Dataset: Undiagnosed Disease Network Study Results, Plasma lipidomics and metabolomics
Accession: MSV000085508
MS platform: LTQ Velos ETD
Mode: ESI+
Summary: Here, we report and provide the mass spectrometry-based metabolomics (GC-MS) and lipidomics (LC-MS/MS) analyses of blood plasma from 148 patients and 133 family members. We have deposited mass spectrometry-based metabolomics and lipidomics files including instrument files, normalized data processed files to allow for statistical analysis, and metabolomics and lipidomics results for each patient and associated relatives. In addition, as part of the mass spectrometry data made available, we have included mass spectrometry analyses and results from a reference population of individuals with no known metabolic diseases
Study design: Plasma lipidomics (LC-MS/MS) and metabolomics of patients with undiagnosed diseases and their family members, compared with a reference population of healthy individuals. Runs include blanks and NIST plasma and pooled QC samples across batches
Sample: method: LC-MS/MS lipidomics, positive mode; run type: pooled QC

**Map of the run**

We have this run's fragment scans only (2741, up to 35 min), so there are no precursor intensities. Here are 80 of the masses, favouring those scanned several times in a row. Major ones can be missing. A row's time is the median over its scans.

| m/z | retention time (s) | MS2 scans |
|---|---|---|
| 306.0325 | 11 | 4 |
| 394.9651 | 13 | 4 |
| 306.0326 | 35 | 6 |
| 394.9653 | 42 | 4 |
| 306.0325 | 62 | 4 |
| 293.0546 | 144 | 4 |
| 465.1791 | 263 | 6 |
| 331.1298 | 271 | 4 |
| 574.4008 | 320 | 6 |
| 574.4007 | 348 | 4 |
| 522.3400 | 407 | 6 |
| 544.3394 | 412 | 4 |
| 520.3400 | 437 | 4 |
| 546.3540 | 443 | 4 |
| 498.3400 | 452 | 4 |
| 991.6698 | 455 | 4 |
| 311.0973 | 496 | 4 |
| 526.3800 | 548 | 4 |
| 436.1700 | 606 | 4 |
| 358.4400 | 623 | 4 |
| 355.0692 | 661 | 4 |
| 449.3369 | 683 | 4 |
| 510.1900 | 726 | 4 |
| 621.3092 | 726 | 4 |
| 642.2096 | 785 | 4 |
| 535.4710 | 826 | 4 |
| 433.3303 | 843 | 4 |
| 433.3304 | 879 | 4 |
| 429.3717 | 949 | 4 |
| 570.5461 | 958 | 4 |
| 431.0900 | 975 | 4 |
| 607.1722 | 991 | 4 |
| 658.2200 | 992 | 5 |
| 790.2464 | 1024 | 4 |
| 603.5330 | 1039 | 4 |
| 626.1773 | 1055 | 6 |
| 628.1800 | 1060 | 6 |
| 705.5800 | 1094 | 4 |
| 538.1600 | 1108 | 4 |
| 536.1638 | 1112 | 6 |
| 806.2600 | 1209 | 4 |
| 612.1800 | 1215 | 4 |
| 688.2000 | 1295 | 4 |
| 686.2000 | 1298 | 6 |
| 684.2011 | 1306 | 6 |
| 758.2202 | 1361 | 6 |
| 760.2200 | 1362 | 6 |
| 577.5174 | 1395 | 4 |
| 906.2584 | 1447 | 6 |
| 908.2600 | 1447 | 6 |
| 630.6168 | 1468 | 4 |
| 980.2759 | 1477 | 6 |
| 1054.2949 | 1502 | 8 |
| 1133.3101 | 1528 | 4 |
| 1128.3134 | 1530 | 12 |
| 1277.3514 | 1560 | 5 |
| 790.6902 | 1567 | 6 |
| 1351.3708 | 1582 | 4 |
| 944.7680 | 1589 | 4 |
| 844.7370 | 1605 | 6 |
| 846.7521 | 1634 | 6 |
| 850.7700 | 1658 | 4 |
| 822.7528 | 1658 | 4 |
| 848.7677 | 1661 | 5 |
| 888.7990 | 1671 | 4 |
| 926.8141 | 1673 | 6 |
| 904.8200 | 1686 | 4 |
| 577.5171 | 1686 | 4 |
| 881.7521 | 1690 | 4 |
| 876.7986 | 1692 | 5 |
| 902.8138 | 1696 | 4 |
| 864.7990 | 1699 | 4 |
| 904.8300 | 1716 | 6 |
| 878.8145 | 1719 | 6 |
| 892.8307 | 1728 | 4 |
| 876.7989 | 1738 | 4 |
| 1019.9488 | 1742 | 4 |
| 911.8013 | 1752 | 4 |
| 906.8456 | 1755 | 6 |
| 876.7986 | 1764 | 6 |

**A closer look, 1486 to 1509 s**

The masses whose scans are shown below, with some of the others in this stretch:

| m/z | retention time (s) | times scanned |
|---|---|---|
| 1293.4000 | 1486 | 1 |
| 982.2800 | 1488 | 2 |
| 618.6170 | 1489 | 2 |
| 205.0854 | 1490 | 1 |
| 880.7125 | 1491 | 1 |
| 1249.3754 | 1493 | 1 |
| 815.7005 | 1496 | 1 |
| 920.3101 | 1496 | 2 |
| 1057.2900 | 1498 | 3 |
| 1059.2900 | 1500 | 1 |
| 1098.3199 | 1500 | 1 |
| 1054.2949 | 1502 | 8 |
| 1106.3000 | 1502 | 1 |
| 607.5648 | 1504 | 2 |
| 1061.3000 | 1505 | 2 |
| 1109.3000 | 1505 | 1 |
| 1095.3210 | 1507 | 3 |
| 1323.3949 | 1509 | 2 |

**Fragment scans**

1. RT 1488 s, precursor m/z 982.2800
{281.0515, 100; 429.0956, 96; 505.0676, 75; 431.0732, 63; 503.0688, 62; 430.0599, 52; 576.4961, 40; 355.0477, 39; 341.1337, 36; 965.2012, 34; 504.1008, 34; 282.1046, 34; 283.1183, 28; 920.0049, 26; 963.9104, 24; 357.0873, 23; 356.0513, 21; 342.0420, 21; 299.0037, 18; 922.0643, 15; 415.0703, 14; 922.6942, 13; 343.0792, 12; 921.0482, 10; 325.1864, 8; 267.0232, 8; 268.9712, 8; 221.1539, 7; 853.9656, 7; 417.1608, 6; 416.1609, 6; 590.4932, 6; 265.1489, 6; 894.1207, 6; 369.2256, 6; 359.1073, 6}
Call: Peaks explained: 505.0676 C15H21O19+, 430.0599 C16H16NO13+, 429.0956 C25H17O7+, 415.0703 C13H19O15+, 299.0037 C11H7O10+, 283.1183 C14H19O6+. Best ion formula, uncertain: C43H52NO25+.

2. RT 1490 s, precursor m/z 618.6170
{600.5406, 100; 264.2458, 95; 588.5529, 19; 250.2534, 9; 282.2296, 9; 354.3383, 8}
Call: The ion is C41H80NO2+. This scan alone may not settle the call. Much of the strong signal is not assigned to this ion.

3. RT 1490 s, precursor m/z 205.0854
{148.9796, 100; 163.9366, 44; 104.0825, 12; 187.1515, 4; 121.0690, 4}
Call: Best ion formula, uncertain: C12H13O3+. Much of the strong signal is not assigned to this ion.

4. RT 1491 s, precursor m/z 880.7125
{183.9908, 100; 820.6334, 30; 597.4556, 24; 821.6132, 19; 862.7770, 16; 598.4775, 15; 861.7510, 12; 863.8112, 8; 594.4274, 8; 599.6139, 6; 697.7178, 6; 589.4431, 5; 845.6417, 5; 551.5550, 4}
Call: Best ion formula, uncertain: C52H99NO7P+. This scan alone may not settle the call.

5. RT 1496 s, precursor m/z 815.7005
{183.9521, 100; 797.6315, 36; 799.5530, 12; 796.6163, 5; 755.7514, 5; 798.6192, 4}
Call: Best ion formula, uncertain: C47H96N2O6P+. This scan alone may not settle the call. Much of the strong signal is not assigned to this ion.

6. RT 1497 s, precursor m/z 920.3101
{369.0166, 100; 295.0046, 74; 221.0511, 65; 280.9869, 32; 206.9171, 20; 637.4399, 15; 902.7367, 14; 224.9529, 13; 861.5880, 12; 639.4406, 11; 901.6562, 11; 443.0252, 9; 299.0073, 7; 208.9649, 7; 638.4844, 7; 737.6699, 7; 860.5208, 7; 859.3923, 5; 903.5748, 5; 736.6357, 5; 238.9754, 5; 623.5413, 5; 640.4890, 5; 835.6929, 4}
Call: Reads as siloxane background ion. This scan alone may not settle the call.

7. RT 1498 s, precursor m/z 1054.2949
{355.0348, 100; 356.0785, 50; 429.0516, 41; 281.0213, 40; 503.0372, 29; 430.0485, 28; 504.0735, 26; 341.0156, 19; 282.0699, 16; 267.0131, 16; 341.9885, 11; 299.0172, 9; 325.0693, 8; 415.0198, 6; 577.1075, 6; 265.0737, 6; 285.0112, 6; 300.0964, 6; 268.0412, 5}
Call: Reads as siloxane background ion. This scan alone may not settle the call.

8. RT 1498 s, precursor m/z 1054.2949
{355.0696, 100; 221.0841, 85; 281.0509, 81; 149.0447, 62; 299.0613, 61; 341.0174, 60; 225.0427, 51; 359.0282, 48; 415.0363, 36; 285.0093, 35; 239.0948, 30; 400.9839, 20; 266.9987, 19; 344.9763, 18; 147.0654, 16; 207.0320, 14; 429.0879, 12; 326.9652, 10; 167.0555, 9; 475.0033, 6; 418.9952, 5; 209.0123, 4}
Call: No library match. No formula scored well. Low-mass fragments fit 149.0447 C5H9O5+, 147.0654 C6H11O4+.

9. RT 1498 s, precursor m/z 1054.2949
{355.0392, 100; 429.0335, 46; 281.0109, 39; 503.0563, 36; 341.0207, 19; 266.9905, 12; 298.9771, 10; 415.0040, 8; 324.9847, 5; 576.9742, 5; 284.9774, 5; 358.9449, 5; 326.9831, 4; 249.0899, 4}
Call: Reads as siloxane background ion. This scan alone may not settle the call.

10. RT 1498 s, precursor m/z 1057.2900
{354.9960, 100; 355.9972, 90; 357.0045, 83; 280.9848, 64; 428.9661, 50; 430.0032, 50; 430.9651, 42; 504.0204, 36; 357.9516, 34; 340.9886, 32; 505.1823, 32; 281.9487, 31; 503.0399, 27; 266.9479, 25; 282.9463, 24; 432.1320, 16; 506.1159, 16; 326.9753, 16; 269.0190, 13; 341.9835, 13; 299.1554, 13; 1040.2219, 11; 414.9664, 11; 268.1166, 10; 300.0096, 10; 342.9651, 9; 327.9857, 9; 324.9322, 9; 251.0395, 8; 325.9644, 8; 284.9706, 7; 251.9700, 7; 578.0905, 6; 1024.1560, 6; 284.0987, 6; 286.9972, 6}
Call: Reads as siloxane background ion. This scan alone may not settle the call.

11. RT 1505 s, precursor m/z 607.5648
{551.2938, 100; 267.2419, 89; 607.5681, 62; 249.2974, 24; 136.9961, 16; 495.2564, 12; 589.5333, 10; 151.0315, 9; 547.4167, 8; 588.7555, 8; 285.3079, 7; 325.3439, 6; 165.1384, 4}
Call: The ion is C39H75O4+. This scan alone may not settle the call. Much of the strong signal is not assigned to this ion.

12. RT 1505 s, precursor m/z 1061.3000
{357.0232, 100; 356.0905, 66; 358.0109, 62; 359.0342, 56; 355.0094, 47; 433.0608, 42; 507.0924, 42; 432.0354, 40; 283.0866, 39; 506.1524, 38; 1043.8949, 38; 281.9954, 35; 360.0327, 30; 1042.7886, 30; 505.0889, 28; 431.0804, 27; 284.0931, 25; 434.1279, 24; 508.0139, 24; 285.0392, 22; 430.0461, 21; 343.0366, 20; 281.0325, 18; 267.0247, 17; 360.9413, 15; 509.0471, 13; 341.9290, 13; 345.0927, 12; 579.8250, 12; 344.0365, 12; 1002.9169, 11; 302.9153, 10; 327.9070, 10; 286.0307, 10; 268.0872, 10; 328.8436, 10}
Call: Reads as siloxane background ion. This scan alone may not settle the call.

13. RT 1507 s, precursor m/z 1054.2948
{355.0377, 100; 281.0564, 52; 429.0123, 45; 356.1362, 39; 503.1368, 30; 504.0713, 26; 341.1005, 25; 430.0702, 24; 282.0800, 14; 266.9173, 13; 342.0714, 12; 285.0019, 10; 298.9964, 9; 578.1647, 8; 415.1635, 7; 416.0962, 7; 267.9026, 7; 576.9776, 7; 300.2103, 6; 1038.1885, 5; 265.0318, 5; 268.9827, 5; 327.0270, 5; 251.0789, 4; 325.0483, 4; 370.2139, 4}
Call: Reads as siloxane background ion. This scan alone may not settle the call.

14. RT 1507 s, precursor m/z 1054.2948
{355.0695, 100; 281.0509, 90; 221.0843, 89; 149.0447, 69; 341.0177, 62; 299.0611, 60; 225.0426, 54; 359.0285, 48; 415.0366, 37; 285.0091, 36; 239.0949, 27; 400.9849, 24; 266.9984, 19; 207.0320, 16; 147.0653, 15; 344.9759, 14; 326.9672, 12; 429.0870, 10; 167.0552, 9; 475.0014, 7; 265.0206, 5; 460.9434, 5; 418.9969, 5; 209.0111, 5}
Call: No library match. No formula scored well. Low-mass fragments fit 149.0447 C5H9O5+, 147.0653 C6H11O4+.

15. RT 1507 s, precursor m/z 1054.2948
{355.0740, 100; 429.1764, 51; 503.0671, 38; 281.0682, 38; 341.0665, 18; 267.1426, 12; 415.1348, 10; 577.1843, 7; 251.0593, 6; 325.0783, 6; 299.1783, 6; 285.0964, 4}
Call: Reads as siloxane background ion. This scan alone may not settle the call.

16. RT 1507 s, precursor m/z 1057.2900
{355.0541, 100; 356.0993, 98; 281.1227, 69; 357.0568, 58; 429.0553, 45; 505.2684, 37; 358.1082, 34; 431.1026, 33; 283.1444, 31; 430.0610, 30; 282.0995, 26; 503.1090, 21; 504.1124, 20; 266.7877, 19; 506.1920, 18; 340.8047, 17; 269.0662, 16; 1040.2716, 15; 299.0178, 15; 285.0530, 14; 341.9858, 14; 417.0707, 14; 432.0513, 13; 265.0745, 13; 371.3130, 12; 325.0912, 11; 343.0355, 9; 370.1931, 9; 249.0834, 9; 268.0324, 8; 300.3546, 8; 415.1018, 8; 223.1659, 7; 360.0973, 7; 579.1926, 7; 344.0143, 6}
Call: Reads as siloxane background ion. This scan alone may not settle the call.

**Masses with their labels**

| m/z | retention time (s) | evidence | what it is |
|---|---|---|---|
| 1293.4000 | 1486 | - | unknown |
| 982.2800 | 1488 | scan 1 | tentatively C43H52NO25+ |
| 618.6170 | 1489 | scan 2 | probably C41H80NO2+ (the spectrum may be mixed) |
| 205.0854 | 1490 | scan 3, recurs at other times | tentatively C12H13O3+ (the spectrum may be mixed) (perhaps background, or a peak's tail) |
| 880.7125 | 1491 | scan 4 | tentatively C52H99NO7P+ |
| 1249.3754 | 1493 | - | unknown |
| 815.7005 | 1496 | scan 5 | tentatively C47H96N2O6P+ (the spectrum may be mixed) |
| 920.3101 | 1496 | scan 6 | probably a siloxane background ion |
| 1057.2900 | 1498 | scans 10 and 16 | probably a siloxane background ion |
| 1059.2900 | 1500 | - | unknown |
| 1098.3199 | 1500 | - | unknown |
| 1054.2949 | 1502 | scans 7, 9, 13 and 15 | probably a siloxane background ion |
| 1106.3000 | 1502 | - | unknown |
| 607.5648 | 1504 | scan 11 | probably C39H75O4+ (the spectrum may be mixed) |
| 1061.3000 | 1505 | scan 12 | probably a siloxane background ion |
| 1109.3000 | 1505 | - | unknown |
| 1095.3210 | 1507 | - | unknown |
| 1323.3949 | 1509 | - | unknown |